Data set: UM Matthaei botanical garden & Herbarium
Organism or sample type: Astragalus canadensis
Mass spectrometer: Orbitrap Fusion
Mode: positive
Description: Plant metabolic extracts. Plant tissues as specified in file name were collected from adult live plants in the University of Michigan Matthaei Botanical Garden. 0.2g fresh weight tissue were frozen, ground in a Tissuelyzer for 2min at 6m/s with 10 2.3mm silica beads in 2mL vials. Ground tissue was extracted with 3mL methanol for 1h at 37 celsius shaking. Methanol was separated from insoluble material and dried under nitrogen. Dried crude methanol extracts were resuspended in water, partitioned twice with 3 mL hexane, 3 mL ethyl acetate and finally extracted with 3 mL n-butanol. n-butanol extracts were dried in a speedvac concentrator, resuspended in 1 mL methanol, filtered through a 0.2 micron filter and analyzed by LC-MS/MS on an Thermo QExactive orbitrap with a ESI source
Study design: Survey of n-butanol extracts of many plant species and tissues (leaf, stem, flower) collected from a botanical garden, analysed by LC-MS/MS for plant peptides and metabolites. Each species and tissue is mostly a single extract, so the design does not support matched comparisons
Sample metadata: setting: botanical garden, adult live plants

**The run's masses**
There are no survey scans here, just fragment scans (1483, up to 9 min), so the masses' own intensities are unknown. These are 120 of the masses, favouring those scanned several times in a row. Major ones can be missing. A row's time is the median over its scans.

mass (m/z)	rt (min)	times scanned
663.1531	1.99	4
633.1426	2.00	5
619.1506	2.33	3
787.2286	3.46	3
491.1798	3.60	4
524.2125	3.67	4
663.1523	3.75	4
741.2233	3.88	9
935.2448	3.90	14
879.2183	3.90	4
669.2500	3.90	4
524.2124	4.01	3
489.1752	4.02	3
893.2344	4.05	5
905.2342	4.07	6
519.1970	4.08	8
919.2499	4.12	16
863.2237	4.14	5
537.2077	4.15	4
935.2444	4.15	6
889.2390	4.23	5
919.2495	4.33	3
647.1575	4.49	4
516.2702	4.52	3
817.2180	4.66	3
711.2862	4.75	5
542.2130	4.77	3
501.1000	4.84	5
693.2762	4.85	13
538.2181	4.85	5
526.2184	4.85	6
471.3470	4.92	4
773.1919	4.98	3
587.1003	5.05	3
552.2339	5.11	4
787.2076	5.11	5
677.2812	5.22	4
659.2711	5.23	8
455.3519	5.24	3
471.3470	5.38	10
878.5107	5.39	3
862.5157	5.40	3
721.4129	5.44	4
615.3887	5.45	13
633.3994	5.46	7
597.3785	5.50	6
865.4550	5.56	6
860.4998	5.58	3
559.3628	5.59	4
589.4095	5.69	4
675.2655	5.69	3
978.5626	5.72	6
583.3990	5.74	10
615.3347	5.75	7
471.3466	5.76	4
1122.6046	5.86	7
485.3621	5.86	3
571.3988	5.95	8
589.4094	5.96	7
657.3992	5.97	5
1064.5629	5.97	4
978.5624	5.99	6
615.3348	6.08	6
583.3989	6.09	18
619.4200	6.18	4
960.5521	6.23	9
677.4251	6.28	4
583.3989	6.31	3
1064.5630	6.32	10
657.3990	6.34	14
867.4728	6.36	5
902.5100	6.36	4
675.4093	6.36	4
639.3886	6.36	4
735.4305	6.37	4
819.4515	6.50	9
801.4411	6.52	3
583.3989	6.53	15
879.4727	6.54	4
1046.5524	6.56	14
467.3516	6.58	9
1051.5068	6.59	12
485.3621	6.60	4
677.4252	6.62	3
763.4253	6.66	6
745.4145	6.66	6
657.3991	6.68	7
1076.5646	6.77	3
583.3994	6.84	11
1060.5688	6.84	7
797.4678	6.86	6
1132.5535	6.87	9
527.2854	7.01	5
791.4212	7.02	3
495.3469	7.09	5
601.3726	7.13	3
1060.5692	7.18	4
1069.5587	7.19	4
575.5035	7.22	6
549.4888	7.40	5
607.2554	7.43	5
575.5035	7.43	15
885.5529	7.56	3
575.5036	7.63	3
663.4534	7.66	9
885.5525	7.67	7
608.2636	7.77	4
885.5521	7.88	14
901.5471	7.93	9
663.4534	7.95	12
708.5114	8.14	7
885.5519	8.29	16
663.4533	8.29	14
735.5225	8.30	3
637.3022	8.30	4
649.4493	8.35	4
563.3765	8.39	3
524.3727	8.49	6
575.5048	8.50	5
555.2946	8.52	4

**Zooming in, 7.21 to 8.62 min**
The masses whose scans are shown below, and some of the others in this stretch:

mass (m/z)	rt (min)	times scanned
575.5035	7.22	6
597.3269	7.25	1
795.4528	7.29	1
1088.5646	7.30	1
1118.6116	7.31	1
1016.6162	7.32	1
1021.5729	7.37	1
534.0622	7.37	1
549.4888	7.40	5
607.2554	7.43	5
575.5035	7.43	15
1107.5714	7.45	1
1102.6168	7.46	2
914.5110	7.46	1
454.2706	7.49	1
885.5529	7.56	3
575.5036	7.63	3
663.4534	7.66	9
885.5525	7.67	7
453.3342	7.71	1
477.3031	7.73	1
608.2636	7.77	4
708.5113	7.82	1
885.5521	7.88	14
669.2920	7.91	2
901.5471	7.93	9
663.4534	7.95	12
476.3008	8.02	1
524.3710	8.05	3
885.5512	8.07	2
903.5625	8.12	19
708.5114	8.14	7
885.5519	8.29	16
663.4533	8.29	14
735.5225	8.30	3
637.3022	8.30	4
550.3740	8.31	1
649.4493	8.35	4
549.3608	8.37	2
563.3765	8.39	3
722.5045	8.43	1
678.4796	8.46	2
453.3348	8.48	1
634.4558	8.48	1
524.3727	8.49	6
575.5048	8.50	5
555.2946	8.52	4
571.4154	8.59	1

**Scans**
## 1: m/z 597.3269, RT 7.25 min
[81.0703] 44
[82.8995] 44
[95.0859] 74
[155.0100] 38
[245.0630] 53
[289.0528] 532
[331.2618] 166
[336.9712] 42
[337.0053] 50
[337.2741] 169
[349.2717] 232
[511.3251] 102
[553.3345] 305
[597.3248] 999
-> Small ions: 95.0859 C7H11+, 81.0703 C6H9+.

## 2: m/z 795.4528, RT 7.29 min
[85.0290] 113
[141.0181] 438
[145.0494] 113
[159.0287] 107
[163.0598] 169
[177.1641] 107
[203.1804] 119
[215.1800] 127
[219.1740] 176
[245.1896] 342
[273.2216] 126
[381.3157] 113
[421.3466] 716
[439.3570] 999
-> C42H67O14+; most likely C42H66O14 as [M+H]+. No structure assigned. Estimated probability 0.85.
Chance of each structure for C42H66O14 [M+H]+:
- CC1(C)CC(=O)C2(C)CCC3(C)C(=CCC4C5(C)CCC(OC6OC(C(=O)O)C(O)C(O)C6OC6OC(CO)C(O)C(O)C6O)C(C)(CO)C5CCC43C)C2C1 (0.11)
- none of these (0.89)
Assigned peaks:
- m/z 85.0290 C4H5O2+
- m/z 141.0181 C6H5O4+
- m/z 145.0494 C6H9O4+
- m/z 159.0287 C6H7O5+
- m/z 163.0598 C6H11O5+
- m/z 177.1641 C13H21+
- m/z 203.1804 C15H23+
- m/z 215.1800 C16H23+
- m/z 219.1740 C15H23O+
- m/z 245.1896 C17H25O+
- m/z 273.2216 C19H29O+
- m/z 381.3157 C27H41O+
- m/z 421.3466 C30H45O+
- m/z 439.3570 C30H47O2+

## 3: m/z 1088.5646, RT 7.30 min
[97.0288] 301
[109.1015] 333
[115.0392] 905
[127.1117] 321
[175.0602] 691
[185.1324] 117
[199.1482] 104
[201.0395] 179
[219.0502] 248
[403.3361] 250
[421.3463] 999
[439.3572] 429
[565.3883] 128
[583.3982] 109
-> C53H86NO22+; most likely C53H82O22 as [M+NH4]+. No structure assigned. Estimated probability 0.96.
Assigned peaks:
- m/z 97.0288 C5H5O2+
- m/z 109.1015 C8H13+
- m/z 115.0392 C5H7O3+
- m/z 127.1117 C8H15O+
- m/z 175.0602 C7H11O5+
- m/z 185.1324 C14H17+
- m/z 199.1482 C15H19+
- m/z 201.0395 C8H9O6+
- m/z 219.0502 C8H11O7+
- m/z 403.3361 C30H43+
- m/z 421.3463 C30H45O+
- m/z 439.3572 C30H47O2+

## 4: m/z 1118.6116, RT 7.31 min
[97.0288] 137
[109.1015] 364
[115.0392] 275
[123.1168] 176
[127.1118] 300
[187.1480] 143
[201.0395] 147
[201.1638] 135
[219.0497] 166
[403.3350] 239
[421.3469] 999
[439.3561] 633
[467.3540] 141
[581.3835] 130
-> Ion formula probably C55H92NO22+. Estimated probability 0.60.
Chance of each structure for C55H88O22 [M+NH4]+:
- Saniculoside N, CC=C(C)C(=O)OC1C(O)C2(CO)C(CC1(C)C)C1=CCC3C4(C)CCC(OC5OC(C(=O)OCCC)C(O)C(OC6OC(CO)C(OC7OCC(O)C(O)C7O)C(O)C6O)C5O)C(C)(C)C4CCC3(C)C1(C)C(O)C2O (0.20)
- Ciwujianoside D1, CC(=O)OCC1OC(OCC2OC(OC(=O)C34CCC(C)(C)CC3C3=CCC5C6(C)CCC(OC7OCC(O)C(O)C7O)C(C)(C)C6CCC5(C)C3(C)CC4)C(O)C(O)C2O)C(O)C(O)C1OC1OC(C)C(O)C(O)C1O (0.16)
- none of these (0.64)
Assigned peaks:
- m/z 97.0288 C5H5O2+
- m/z 109.1015 C8H13+
- m/z 115.0392 C5H7O3+
- m/z 127.1118 C8H15O+
- m/z 187.1480 C14H19+
- m/z 201.0395 C8H9O6+
- m/z 201.1638 C15H21+
- m/z 219.0497 C8H11O7+
- m/z 403.3350 C30H43+
- m/z 421.3469 C30H45O+
- m/z 439.3561 C30H47O2+
- m/z 467.3540 C31H47O3+

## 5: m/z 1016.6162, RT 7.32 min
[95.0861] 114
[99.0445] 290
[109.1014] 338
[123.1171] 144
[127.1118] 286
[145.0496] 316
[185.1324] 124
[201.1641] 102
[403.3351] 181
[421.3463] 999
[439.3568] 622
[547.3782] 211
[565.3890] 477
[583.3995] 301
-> Small ions: 109.1014 C8H13+, 99.0445 C5H7O2+, 95.0861 C7H11+.

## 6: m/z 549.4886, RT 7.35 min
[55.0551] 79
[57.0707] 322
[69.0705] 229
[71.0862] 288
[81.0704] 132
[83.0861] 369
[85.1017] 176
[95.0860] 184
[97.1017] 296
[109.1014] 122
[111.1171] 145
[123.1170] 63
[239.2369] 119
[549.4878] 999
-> Composition C35H65O4+; not identified further. Estimated probability 0.99.
Assigned peaks:
- m/z 55.0551 C4H7+
- m/z 57.0707 C4H9+
- m/z 69.0705 C5H9+
- m/z 71.0862 C5H11+
- m/z 81.0704 C6H9+
- m/z 83.0861 C6H11+
- m/z 85.1017 C6H13+
- m/z 95.0860 C7H11+
- m/z 97.1017 C7H13+
- m/z 109.1014 C8H13+
- m/z 111.1171 C8H15+
- m/z 239.2369 C16H31O+
- m/z 549.4878 C35H65O4+ (precursor)

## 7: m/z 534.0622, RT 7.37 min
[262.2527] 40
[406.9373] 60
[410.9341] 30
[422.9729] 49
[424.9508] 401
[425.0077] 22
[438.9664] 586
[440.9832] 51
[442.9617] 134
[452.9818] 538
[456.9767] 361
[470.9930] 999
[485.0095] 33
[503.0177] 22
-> Reads as inorganic or metal-containing ion. Estimated probability 0.80.

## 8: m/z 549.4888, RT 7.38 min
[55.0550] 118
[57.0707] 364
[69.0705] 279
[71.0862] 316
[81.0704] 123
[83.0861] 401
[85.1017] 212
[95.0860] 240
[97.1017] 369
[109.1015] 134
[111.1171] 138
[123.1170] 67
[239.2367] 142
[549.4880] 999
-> Composition C35H65O4+; not identified further. Estimated probability 0.97.
Assigned peaks:
- m/z 55.0550 C4H7+
- m/z 57.0707 C4H9+
- m/z 69.0705 C5H9+
- m/z 71.0862 C5H11+
- m/z 81.0704 C6H9+
- m/z 83.0861 C6H11+
- m/z 85.1017 C6H13+
- m/z 95.0860 C7H11+
- m/z 97.1017 C7H13+
- m/z 109.1015 C8H13+
- m/z 111.1171 C8H15+
- m/z 239.2367 C16H31O+
- m/z 549.4880 C35H65O4+ (precursor)

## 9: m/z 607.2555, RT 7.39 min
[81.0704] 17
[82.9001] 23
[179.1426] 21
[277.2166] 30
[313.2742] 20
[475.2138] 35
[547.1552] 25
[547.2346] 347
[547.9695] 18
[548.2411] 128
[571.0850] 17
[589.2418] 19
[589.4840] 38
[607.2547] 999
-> C35H35N4O6+; most likely C35H34N4O6 as [M+H]+. No structure assigned. Estimated probability 0.94. Likely class: Tetrapyrroles and derivatives.
Chance of each structure for C35H34N4O6 [M+H]+:
- Harderoporphyrin, C=CC1=C(C)C2=CC3=NC(=CC4=NC(=CC5=NC(=CC1=N2)C(C)=C5CCC(=O)O)C(C)=C4CCC(=O)O)C(CCC(=O)O)=C3C (0.34)
- C=CC1=C(C)C2=NC1=CC1=NC(=CC3=NC(=CC4=NC(=C2)C(CCC(=O)O)=C4C)C(C)=C3CCC(=O)O)C(CCC(=O)O)=C1C (in silico) (0.04)
- none of these (0.62)
Assigned peaks:
- m/z 81.0704 C6H9+
- m/z 475.2138 C30H27N4O2+
- m/z 547.2346 C33H31N4O4+ (C2H4O2 lost)
- m/z 548.2411 C33H32N4O4+•
- m/z 607.2547 C35H35N4O6+ (precursor)

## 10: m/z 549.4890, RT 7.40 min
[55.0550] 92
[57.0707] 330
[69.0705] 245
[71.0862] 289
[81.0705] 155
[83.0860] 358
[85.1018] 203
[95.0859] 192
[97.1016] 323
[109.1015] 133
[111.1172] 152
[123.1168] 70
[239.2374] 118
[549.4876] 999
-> Composition C35H65O4+; not identified further. Estimated probability 0.99.
Assigned peaks:
- m/z 55.0550 C4H7+
- m/z 57.0707 C4H9+
- m/z 69.0705 C5H9+
- m/z 71.0862 C5H11+
- m/z 81.0705 C6H9+
- m/z 83.0860 C6H11+
- m/z 85.1018 C6H13+
- m/z 95.0859 C7H11+
- m/z 97.1016 C7H13+
- m/z 109.1015 C8H13+
- m/z 111.1172 C8H15+
- m/z 239.2374 C16H31O+
- m/z 549.4876 C35H65O4+ (precursor)

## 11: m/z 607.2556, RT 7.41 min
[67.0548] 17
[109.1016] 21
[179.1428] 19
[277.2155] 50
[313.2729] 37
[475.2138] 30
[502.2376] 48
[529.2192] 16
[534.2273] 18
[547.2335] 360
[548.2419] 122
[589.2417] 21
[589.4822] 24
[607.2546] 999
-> C35H35N4O6+; most likely C35H34N4O6 as [M+H]+. No structure assigned. Estimated probability 0.95. Likely class: Tetrapyrroles and derivatives.
Chance of each structure for C35H34N4O6 [M+H]+:
- Harderoporphyrin, C=CC1=C(C)C2=CC3=NC(=CC4=NC(=CC5=NC(=CC1=N2)C(C)=C5CCC(=O)O)C(C)=C4CCC(=O)O)C(CCC(=O)O)=C3C (0.34)
- C=CC1=C(C)C2=NC1=CC1=NC(=CC3=NC(=CC4=NC(=C2)C(CCC(=O)O)=C4C)C(C)=C3CCC(=O)O)C(CCC(=O)O)=C1C (in silico) (0.04)
- none of these (0.62)
Assigned peaks:
- m/z 67.0548 C5H7+
- m/z 109.1016 C8H13+
- m/z 179.1428 C12H19O+
- m/z 475.2138 C30H27N4O2+
- m/z 534.2273 C34H32NO5+ (CH3N3O lost)
- m/z 547.2335 C33H31N4O4+ (C2H4O2 lost)
- m/z 607.2546 C35H35N4O6+ (precursor)

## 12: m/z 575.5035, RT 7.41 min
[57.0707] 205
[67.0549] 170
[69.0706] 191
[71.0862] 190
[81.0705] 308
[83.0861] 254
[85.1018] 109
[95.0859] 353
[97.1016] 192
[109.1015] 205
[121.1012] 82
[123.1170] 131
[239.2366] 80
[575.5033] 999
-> C37H67O4+; most likely C37H68O5 as [M+H-H2O]+. No structure assigned. Estimated probability 0.95. Likely class: Glycerolipids.
Assigned peaks:
- m/z 57.0707 C4H9+
- m/z 67.0549 C5H7+
- m/z 69.0706 C5H9+
- m/z 71.0862 C5H11+
- m/z 81.0705 C6H9+
- m/z 83.0861 C6H11+
- m/z 85.1018 C6H13+
- m/z 95.0859 C7H11+
- m/z 97.1016 C7H13+
- m/z 109.1015 C8H13+
- m/z 121.1012 C9H13+
- m/z 239.2366 C16H31O+
- m/z 575.5033 C37H67O4+ (precursor)

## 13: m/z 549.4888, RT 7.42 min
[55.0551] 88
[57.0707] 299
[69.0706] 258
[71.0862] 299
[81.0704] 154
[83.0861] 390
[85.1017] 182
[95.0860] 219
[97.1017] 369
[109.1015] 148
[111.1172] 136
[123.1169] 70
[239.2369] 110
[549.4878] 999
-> Composition C35H65O4+; not identified further. Estimated probability 0.97.
Assigned peaks:
- m/z 55.0551 C4H7+
- m/z 57.0707 C4H9+
- m/z 69.0706 C5H9+
- m/z 71.0862 C5H11+
- m/z 81.0704 C6H9+
- m/z 83.0861 C6H11+
- m/z 85.1017 C6H13+
- m/z 95.0860 C7H11+
- m/z 97.1017 C7H13+
- m/z 109.1015 C8H13+
- m/z 111.1172 C8H15+
- m/z 239.2369 C16H31O+
- m/z 549.4878 C35H65O4+ (precursor)

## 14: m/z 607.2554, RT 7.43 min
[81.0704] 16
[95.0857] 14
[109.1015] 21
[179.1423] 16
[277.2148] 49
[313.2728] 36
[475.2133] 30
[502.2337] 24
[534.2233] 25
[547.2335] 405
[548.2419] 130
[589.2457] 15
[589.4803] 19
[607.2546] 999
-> C35H35N4O6+; most likely C35H34N4O6 as [M+H]+. No structure assigned. Estimated probability 0.96. Likely class: Tetrapyrroles and derivatives.
Chance of each structure for C35H34N4O6 [M+H]+:
- Harderoporphyrin, C=CC1=C(C)C2=CC3=NC(=CC4=NC(=CC5=NC(=CC1=N2)C(C)=C5CCC(=O)O)C(C)=C4CCC(=O)O)C(CCC(=O)O)=C3C (0.34)
- C=CC1=C(C)C2=NC1=CC1=NC(=CC3=NC(=CC4=NC(=C2)C(CCC(=O)O)=C4C)C(C)=C3CCC(=O)O)C(CCC(=O)O)=C1C (in silico) (0.04)
- none of these (0.62)
Assigned peaks:
- m/z 109.1015 C8H13+
- m/z 502.2337 C29H32N3O5+
- m/z 547.2335 C33H31N4O4+ (C2H4O2 lost)
- m/z 607.2546 C35H35N4O6+ (precursor)

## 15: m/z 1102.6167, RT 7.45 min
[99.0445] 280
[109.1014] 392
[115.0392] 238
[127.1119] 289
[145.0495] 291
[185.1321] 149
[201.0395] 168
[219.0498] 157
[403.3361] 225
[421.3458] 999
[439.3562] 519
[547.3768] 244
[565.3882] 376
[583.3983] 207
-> C55H92NO21+; most likely C55H88O21 as [M+NH4]+. No structure assigned. This scan alone may not settle the call. Estimated probability 0.91.
Assigned peaks:
- m/z 99.0445 C5H7O2+
- m/z 109.1014 C8H13+
- m/z 115.0392 C5H7O3+
- m/z 127.1119 C8H15O+
- m/z 145.0495 C6H9O4+
- m/z 185.1321 C14H17+
- m/z 201.0395 C8H9O6+
- m/z 219.0498 C8H11O7+
- m/z 403.3361 C30H43+
- m/z 421.3458 C30H45O+
- m/z 439.3562 C30H47O2+

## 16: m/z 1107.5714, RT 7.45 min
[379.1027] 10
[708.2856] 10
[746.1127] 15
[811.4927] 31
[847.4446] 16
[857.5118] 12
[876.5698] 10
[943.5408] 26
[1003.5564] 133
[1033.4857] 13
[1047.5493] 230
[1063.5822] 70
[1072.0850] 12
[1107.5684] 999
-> Elutes with scan 15, and the two masses fit one molecule, C55H88O21, as [M+NH4]+ there and [M+Na]+ here. So this ion is probably C55H88NaO21+.
Assigned peaks:
- m/z 811.4927 C36H75O19+
- m/z 847.4446 C43H68NaO15+
- m/z 1047.5493 C53H84NaO19+ (C2H4O2 lost)
- m/z 1063.5822 C54H88NaO19+ (CO2 lost)
- m/z 1107.5684 C55H88NaO21+ (precursor)

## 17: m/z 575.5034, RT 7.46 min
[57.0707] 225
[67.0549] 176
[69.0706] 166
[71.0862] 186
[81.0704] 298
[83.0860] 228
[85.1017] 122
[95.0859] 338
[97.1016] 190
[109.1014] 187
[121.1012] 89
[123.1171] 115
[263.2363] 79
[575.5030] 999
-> C37H67O4+; most likely C37H68O5 as [M+H-H2O]+. No structure assigned. Estimated probability 0.95. Likely class: Glycerolipids.
Assigned peaks:
- m/z 57.0707 C4H9+
- m/z 67.0549 C5H7+
- m/z 69.0706 C5H9+
- m/z 71.0862 C5H11+
- m/z 81.0704 C6H9+
- m/z 83.0860 C6H11+
- m/z 85.1017 C6H13+
- m/z 95.0859 C7H11+
- m/z 97.1016 C7H13+
- m/z 109.1014 C8H13+
- m/z 121.1012 C9H13+
- m/z 263.2363 C18H31O+
- m/z 575.5030 C37H67O4+ (precursor)

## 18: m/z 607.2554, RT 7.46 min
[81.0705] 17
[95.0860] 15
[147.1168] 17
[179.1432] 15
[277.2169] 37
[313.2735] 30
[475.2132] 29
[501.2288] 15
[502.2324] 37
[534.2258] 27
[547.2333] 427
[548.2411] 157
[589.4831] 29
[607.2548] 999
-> C35H35N4O6+; most likely C35H34N4O6 as [M+H]+. No structure assigned. Estimated probability 0.96. Likely class: Tetrapyrroles and derivatives.
Chance of each structure for C35H34N4O6 [M+H]+:
- Harderoporphyrin, C=CC1=C(C)C2=CC3=NC(=CC4=NC(=CC5=NC(=CC1=N2)C(C)=C5CCC(=O)O)C(C)=C4CCC(=O)O)C(CCC(=O)O)=C3C (0.34)
- C=CC1=C(C)C2=NC1=CC1=NC(=CC3=NC(=CC4=NC(=C2)C(CCC(=O)O)=C4C)C(C)=C3CCC(=O)O)C(CCC(=O)O)=C1C (in silico) (0.04)
- none of these (0.62)
Assigned peaks:
- m/z 81.0705 C6H9+
- m/z 147.1168 C11H15+
- m/z 502.2324 C29H32N3O5+
- m/z 547.2333 C33H31N4O4+ (C2H4O2 lost)
- m/z 548.2411 C33H32N4O4+•
- m/z 607.2548 C35H35N4O6+ (precursor)

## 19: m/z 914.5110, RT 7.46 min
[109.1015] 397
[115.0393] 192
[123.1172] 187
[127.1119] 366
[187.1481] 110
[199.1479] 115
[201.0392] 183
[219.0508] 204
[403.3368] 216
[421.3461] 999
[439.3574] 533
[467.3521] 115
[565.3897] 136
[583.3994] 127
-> Ion formula probably C46H76NO17+. Estimated probability 0.87.
Assigned peaks:
- m/z 109.1015 C8H13+
- m/z 115.0393 C5H7O3+
- m/z 127.1119 C8H15O+
- m/z 187.1481 C14H19+
- m/z 199.1479 C15H19+
- m/z 201.0392 C8H9O6+
- m/z 219.0508 C8H11O7+
- m/z 403.3368 C30H43+
- m/z 421.3461 C30H45O+
- m/z 439.3574 C30H47O2+
- m/z 467.3521 C31H47O3+
- m/z 565.3897 C36H53O5+
- m/z 583.3994 C36H55O6+

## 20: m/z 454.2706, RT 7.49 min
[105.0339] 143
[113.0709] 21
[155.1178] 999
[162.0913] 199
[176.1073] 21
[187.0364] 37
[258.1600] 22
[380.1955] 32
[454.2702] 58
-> Ion formula probably C26H36N3O4+. Estimated probability 0.53.
Chance of each structure for C26H35N3O4 [M+H]+:
- CC(C)(C)OC(=O)N(CCCCNC(=O)c1ccccc1)CCCNC(=O)c1ccccc1 (0.46)
- none of these (0.54)
Assigned peaks:
- m/z 105.0339 C7H5O+
- m/z 155.1178 C8H15N2O+
- m/z 162.0913 C10H12NO+
- m/z 454.2702 C26H36N3O4+ (precursor)

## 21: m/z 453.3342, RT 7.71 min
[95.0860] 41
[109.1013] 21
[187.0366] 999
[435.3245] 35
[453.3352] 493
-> Ion formula probably C28H46NaO3+. Estimated probability 0.68.
Chance of each structure for C28H46O3 [M+Na]+:
- Cc1cc(O)c(C=O)c2c1OC(C)(CCCC(C)CCCC(C)CCCC(C)C)CC2 (0.18)
- CC1=C(C)C2=C(CCC(C)(CCCC(C)CCCC(C)CCCC(C)C)O2)C(=O)C1=O (0.10)
- Cc1c(O)cc2c(c1C=O)OC(C)(CCCC(C)CCCC(C)CCCC(C)C)CC2 (0.07)
- CC(=CCC1=C(O)C(C)=C(C)C(=O)C1=O)CCCC(C)CCCC(C)CCCC(C)C (0.06)
- CC(=O)c1c(O)ccc2c1OC(C)(CCCC(C)CCCC(C)CCCC(C)C)CC2 (0.05)
- none of these (0.54)
Assigned peaks:
- m/z 95.0860 C7H11+
- m/z 187.0366 C9H8NaO3+
- m/z 453.3352 C28H46NaO3+ (precursor)

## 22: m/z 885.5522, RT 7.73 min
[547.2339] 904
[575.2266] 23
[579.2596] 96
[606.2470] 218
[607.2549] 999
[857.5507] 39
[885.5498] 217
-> Tentatively Pheophytin-b, C=Cc1c(C)c2cc3nc(c4c5[nH]c(cc6nc(cc1[nH]2)C(C=O)=C6CC)c(C)c5C(=O)C4C(=O)OC)C(CCC(=O)OCC=C(C)CCCC(C)CCCC(C)CCCC(C)C)C3C or a related isomer (C55H72N4O6, [M+H]+). Estimated probability 0.67. Likely class: Tetrapyrroles and derivatives.
Assigned peaks:
- m/z 547.2339 C33H31N4O4+
- m/z 579.2596 C34H35N4O5+
- m/z 606.2470 C35H34N4O6+•
- m/z 607.2549 C35H35N4O6+
- m/z 885.5498 C55H73N4O6+ (precursor)

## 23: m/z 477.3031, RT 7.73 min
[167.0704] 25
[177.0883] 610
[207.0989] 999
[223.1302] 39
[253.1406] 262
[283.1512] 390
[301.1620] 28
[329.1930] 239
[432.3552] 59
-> No annotation.

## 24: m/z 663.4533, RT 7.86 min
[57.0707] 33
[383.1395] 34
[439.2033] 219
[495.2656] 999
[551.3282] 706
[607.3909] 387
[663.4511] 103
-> Tris(2,4-di-tert-butylphenyl)phosphate, C42H63O4P, [M+H]+, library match (level 2). SMILES CC(C)(C)c1cc(C(C)(C)C)ccc1OP(=O)(Oc1ccc(C(C)(C)C)cc1C(C)(C)C)Oc1ccc(C(C)(C)C)cc1C(C)(C)C. Class: Organic phosphoric acids and derivatives.
Assigned peaks:
- m/z 439.2033 C26H32O4P+
- m/z 495.2656 C30H40O4P+
- m/z 551.3282 C34H48O4P+
- m/z 607.3909 C38H56O4P+ (C4H8 lost)
- m/z 663.4511 C42H64O4P+ (precursor)

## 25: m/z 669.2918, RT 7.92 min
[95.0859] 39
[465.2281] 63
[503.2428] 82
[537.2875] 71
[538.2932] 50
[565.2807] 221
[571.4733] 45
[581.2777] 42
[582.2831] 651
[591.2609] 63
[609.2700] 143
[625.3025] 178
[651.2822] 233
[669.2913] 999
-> Ion formula probably C37H41N4O8+.

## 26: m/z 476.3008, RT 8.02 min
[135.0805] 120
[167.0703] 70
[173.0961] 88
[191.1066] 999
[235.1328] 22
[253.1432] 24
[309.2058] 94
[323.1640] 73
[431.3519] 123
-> Likely CCCCOCCOCC(O)COc1ccc(C(C)(C)c2ccc(OCC3CO3)cc2)cc1 (C27H38O6, [M+NH4]+). Estimated probability 0.77. Likely class: Benzene and substituted derivatives.
Chance of each structure for C27H38O6 [M+NH4]+:
- CCCCOCCOCC(O)COc1ccc(C(C)(C)c2ccc(OCC3CO3)cc2)cc1 (0.77)
- none of these (0.23)
Assigned peaks:
- m/z 135.0805 C9H11O+
- m/z 167.0703 C9H11O3+
- m/z 173.0961 C12H13O+
- m/z 191.1066 C12H15O2+
- m/z 309.2058 C18H29O4+

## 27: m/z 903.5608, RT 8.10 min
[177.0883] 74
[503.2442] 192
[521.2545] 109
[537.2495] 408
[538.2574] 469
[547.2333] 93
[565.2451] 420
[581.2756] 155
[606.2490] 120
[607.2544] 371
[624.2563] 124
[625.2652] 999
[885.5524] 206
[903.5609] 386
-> Tentatively C=Cc1c(C)c2cc3nc(c4c5nc(cc6[nH]c(cc1[nH]2)c(C)c6CC)C(C)=C5C(=O)OC4(O)C(=O)OC)C(CCC(=O)OCC=C(C)CCCC(C)CCCC(C)CCCC(C)C)C3C or a related isomer (C55H74N4O7, [M+H]+). Estimated probability 0.62. Likely class: Tetrapyrroles and derivatives.
Assigned peaks:
- m/z 177.0883 C6H13N2O4+
- m/z 537.2495 C32H33N4O4+
- m/z 565.2451 C33H33N4O5+
- m/z 581.2756 C34H37N4O5+
- m/z 606.2490 C37H36NO7+
- m/z 607.2544 C35H35N4O6+
- m/z 624.2563 C35H36N4O7+•
- m/z 625.2652 C35H37N4O7+
- m/z 885.5524 C55H73N4O6+ (H2O lost)
- m/z 903.5609 C55H75N4O7+ (precursor)

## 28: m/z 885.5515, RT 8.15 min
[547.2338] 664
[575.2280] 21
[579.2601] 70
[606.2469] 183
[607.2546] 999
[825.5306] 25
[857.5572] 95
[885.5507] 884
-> Tentatively Pheophytin-b, C=Cc1c(C)c2cc3nc(c4c5[nH]c(cc6nc(cc1[nH]2)C(C=O)=C6CC)c(C)c5C(=O)C4C(=O)OC)C(CCC(=O)OCC=C(C)CCCC(C)CCCC(C)CCCC(C)C)C3C or a related isomer (C55H72N4O6, [M+H]+). Estimated probability 0.67. Likely class: Tetrapyrroles and derivatives.
Assigned peaks:
- m/z 547.2338 C33H31N4O4+
- m/z 579.2601 C34H35N4O5+
- m/z 606.2469 C35H34N4O6+•
- m/z 607.2546 C35H35N4O6+
- m/z 857.5572 C54H73N4O5+ (CO lost)
- m/z 885.5507 C55H73N4O6+ (precursor)

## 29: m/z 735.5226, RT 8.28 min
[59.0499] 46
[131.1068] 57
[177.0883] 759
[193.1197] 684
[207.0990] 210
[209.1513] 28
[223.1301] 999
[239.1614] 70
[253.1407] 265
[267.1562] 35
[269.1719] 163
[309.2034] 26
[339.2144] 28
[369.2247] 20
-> Ion formula probably C37H76NaO12+. Another ion of the same compound would help confirm this. Estimated probability 0.53.
Assigned peaks:
- m/z 59.0499 C3H7O+
- m/z 131.1068 C7H15O2+
- m/z 239.1614 C12H24NaO3+
- m/z 269.1719 C13H26NaO4+

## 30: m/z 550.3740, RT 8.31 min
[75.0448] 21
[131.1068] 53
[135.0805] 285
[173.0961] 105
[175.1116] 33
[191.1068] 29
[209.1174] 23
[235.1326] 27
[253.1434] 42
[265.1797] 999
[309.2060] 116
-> [M+NH4]+ of C31H48O7; best candidate, uncertain: CCCCOCCOCC(O)COc1ccc(C(C)(C)c2ccc(OCC(O)COCCCC)cc2)cc1. Estimated probability 0.65. Likely class: Benzene and substituted derivatives.
Chance of each structure for C31H48O7 [M+NH4]+:
- CCCCOCCOCC(O)COc1ccc(C(C)(C)c2ccc(OCC(O)COCCCC)cc2)cc1 (0.65)
- CC(C)COCCOCC(O)COc1ccc(C(C)(C)c2ccc(OCC(O)COCC(C)C)cc2)cc1 (in silico) (0.03)
- none of these (0.32)
Assigned peaks:
- m/z 131.1068 C7H15O2+
- m/z 135.0805 C9H11O+
- m/z 173.0961 C12H13O+
- m/z 253.1434 C14H21O4+
- m/z 265.1797 C16H25O3+
- m/z 309.2060 C18H29O4+

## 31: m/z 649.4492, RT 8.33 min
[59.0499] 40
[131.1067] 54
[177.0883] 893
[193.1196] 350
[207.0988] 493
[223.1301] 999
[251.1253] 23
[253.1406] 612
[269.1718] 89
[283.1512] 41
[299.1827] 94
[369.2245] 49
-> Tentative formulas, best first: C32H66NaO11+, score 0.13.

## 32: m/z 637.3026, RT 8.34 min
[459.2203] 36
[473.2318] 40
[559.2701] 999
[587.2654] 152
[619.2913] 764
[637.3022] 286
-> C37H41N4O6+; most likely C37H40N4O6 as [M+H]+. No structure assigned. Estimated probability 0.95. Likely class: Tetrapyrroles and derivatives.
Assigned peaks:
- m/z 559.2701 C35H35N4O3+ (C2H6O3 lost)
- m/z 587.2654 C36H35N4O4+
- m/z 619.2913 C37H39N4O5+ (H2O lost)
- m/z 637.3022 C37H41N4O6+ (precursor)

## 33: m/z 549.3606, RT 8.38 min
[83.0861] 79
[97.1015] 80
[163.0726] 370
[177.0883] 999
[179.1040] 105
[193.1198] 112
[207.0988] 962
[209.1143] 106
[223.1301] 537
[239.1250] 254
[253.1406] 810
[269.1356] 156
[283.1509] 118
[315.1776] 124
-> Small ions: 97.1015 C7H13+, 83.0861 C6H11+.

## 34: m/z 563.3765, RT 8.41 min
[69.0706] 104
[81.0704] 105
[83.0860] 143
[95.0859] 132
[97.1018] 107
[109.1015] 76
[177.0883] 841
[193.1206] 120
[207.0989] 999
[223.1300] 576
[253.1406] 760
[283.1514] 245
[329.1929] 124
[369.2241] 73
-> Small ions: 109.1015 C8H13+, 97.1018 C7H13+, 95.0859 C7H11+, 83.0860 C6H11+, 81.0704 C6H9+, 69.0706 C5H9+. Tentative formulas, best first: C27H56NaO10+, score 0.17.

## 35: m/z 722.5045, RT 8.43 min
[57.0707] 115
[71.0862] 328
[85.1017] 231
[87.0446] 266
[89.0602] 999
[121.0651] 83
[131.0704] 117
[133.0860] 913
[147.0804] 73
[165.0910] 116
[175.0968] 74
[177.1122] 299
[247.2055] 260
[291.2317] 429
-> Tentatively CCCCCCCCCc1ccc(OCCOCCOCCOCCOCCOCCOCCOCCOCCOCCOCCO)cc1 or a related isomer (C37H68O12, [M+NH4]+). Estimated probability 0.52. Likely class: Phenol ethers.
Chance of each structure for C37H68O12 [M+NH4]+:
- CCCCCCCCCc1ccc(OCCOCCOCCOCCOCCOCCOCCOCCOCCOCCOCCO)cc1 (0.37)
- CCCCCCC(C)(C)c1ccc(OCCOCCOCCOCCOCCOCCOCCOCCOCCOCCOCCO)cc1 (0.11)
- CCC(C)CCC(CC)c1ccc(OCCOCCOCCOCCOCCOCCOCCOCCOCCOCCOCCO)cc1 (0.06)
- none of these (0.46)
Assigned peaks:
- m/z 57.0707 C4H9+
- m/z 71.0862 C5H11+
- m/z 85.1017 C6H13+
- m/z 87.0446 C4H7O2+
- m/z 89.0602 C4H9O2+
- m/z 121.0651 C8H9O+
- m/z 131.0704 C6H11O3+
- m/z 133.0860 C6H13O3+
- m/z 147.0804 C10H11O+
- m/z 165.0910 C10H13O2+
- m/z 175.0968 C8H15O4+
- m/z 177.1122 C8H17O4+
- m/z 247.2055 C17H27O+
- m/z 291.2317 C19H31O2+

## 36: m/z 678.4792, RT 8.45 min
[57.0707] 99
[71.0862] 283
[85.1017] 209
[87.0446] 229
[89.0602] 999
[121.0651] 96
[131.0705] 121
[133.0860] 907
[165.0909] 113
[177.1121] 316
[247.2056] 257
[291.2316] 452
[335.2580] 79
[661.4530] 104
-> Tentatively CCCCCCCCCc1ccc(OCCOCCOCCOCCOCCOCCOCCOCCOCCOCCO)cc1 or a related isomer (C35H64O11, [M+NH4]+). Estimated probability 0.52. Likely class: Phenol ethers.
Chance of each structure for C35H64O11 [M+NH4]+:
- CCCCCCCCCc1ccc(OCCOCCOCCOCCOCCOCCOCCOCCOCCOCCO)cc1 (0.18)
- CCCCCCC(C)(C)c1ccc(OCCOCCOCCOCCOCCOCCOCCOCCOCCOCCO)cc1 (0.14)
- CC(C)CC(C)CC(C)c1ccc(OCCOCCOCCOCCOCCOCCOCCOCCOCCOCCO)cc1 (0.06)
- none of these (0.62)
Assigned peaks:
- m/z 57.0707 C4H9+
- m/z 71.0862 C5H11+
- m/z 85.1017 C6H13+
- m/z 87.0446 C4H7O2+
- m/z 89.0602 C4H9O2+
- m/z 121.0651 C8H9O+
- m/z 131.0705 C6H11O3+
- m/z 133.0860 C6H13O3+
- m/z 165.0909 C10H13O2+
- m/z 177.1121 C8H17O4+
- m/z 247.2056 C17H27O+
- m/z 291.2316 C19H31O2+
- m/z 335.2580 C21H35O3+
- m/z 661.4530 C35H65O11+ (NH3 lost)

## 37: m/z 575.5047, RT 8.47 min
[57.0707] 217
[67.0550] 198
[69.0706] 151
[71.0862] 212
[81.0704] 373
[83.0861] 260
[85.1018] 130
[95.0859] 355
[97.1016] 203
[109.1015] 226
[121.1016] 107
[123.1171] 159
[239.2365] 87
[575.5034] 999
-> C37H67O4+; most likely C37H68O5 as [M+H-H2O]+. No structure assigned. Estimated probability 0.75.
Assigned peaks:
- m/z 57.0707 C4H9+
- m/z 67.0550 C5H7+
- m/z 69.0706 C5H9+
- m/z 71.0862 C5H11+
- m/z 81.0704 C6H9+
- m/z 83.0861 C6H11+
- m/z 85.1018 C6H13+
- m/z 95.0859 C7H11+
- m/z 97.1016 C7H13+
- m/z 109.1015 C8H13+
- m/z 121.1016 C9H13+
- m/z 239.2365 C16H31O+
- m/z 575.5034 C37H67O4+ (precursor)

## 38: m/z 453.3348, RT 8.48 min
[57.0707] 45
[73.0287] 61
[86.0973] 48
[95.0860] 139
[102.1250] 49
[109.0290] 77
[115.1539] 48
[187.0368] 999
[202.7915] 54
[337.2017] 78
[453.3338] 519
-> Small ions: 109.0290 C6H5O2+, 95.0860 C7H11+, 73.0287 C3H5O2+.

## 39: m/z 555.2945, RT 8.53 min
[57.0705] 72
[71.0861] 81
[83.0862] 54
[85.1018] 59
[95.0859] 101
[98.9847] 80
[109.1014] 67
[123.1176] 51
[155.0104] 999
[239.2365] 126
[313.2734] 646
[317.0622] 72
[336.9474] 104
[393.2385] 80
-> Likely the lipid LPI 16:0 (C25H49O12P, [M+H-H2O]+). Estimated probability 0.90.
Assigned peaks:
- m/z 57.0705 C4H9+
- m/z 71.0861 C5H11+
- m/z 83.0862 C6H11+
- m/z 85.1018 C6H13+
- m/z 95.0859 C7H11+
- m/z 98.9847 H4O4P+
- m/z 109.1014 C8H13+
- m/z 155.0104 C3H8O5P+
- m/z 239.2365 C16H31O+
- m/z 313.2734 C19H37O3+

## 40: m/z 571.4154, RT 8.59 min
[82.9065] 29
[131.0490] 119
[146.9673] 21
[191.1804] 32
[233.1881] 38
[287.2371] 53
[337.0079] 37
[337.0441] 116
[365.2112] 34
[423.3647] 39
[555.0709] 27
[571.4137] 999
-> Ion formula probably C39H55O3+. Another ion of the same compound would help confirm this. Estimated probability 0.58.
Assigned peaks:
- m/z 131.0490 C9H7O+
- m/z 191.1804 C14H23+
- m/z 287.2371 C20H31O+
- m/z 365.2112 C24H29O3+
- m/z 423.3647 C30H47O+
- m/z 571.4137 C39H55O3+ (precursor)

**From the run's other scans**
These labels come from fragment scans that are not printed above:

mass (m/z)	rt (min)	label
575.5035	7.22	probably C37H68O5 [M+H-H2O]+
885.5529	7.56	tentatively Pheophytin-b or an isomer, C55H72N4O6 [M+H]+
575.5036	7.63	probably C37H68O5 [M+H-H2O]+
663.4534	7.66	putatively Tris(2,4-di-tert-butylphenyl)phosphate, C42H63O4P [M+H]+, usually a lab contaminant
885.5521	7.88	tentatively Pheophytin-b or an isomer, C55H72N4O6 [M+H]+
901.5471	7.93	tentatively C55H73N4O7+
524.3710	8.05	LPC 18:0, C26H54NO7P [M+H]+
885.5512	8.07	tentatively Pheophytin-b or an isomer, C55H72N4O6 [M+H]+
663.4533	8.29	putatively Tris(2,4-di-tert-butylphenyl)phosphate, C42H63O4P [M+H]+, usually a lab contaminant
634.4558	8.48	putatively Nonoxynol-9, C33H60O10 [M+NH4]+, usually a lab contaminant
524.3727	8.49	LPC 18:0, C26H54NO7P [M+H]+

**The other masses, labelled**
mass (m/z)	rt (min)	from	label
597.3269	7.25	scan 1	unlabelled
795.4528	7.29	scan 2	probably C42H66O14 [M+H]+
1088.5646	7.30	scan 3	probably C53H82O22 [M+NH4]+
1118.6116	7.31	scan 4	tentatively C55H92NO22+
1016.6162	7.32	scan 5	unlabelled
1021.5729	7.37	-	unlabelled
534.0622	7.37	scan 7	probably an inorganic or metal-containing ion
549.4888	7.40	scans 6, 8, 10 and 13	C35H65O4+
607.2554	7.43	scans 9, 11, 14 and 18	probably C35H34N4O6 [M+H]+
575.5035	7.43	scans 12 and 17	probably C37H68O5 [M+H-H2O]+
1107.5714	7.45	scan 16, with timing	probably [M+Na]+ of the molecule that gives 1102.6168 (C55H88O21)
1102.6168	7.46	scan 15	probably C55H88O21 [M+NH4]+
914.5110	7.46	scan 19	tentatively C46H76NO17+
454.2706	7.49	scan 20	tentatively C26H36N3O4+
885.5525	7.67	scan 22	tentatively Pheophytin-b or an isomer, C55H72N4O6 [M+H]+
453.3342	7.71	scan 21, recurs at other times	tentatively C28H46NaO3+ (perhaps background, or a peak's tail)
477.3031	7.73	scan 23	unlabelled
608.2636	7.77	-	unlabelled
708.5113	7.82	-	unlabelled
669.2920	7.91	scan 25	tentatively C37H41N4O8+
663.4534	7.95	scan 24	putatively Tris(2,4-di-tert-butylphenyl)phosphate, C42H63O4P [M+H]+, usually a lab contaminant
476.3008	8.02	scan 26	likely CCCCOCCOCC(O)COc1ccc(C(C)(C)c2ccc(OCC3CO3)cc2)cc1, C27H38O6 [M+NH4]+, usually a lab contaminant
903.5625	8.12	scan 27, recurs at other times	tentatively C=Cc1c(C)c2cc3nc(c4c5nc(cc6[nH]c(cc1[nH]2)c(C)c6CC)C(C)=C5C(=O)OC4(O)C(=O)OC)C(CCC(=O)OCC=C(C)CCCC(C)CCCC(C)CCCC(C)C)C3C or an isomer, C55H74N4O7 [M+H]+ (perhaps background, or a peak's tail)
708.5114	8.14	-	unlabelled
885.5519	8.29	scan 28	tentatively Pheophytin-b or an isomer, C55H72N4O6 [M+H]+
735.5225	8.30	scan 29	tentatively C37H76NaO12+
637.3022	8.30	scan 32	probably C37H40N4O6 [M+H]+
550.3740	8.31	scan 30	tentatively CCCCOCCOCC(O)COc1ccc(C(C)(C)c2ccc(OCC(O)COCCCC)cc2)cc1, C31H48O7 [M+NH4]+, usually a lab contaminant
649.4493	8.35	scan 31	unlabelled
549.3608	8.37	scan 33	unlabelled
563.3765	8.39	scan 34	unlabelled
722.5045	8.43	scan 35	tentatively CCCCCCCCCc1ccc(OCCOCCOCCOCCOCCOCCOCCOCCOCCOCCOCCO)cc1 or an isomer, C37H68O12 [M+NH4]+, usually a lab contaminant
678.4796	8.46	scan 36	tentatively CCCCCCCCCc1ccc(OCCOCCOCCOCCOCCOCCOCCOCCOCCOCCO)cc1 or an isomer, C35H64O11 [M+NH4]+, usually a lab contaminant
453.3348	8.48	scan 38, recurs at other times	unlabelled (perhaps background, or a peak's tail)
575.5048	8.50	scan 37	probably C37H68O5 [M+H-H2O]+
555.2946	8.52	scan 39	likely LPI 16:0, C25H49O12P [M+H-H2O]+
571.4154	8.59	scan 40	tentatively C39H55O3+

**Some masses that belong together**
- At 7.46 min, 2 masses probably come from one molecule, C55H88O21: 1102.6168 [M+NH4]+ and 1107.5714 [M+Na]+.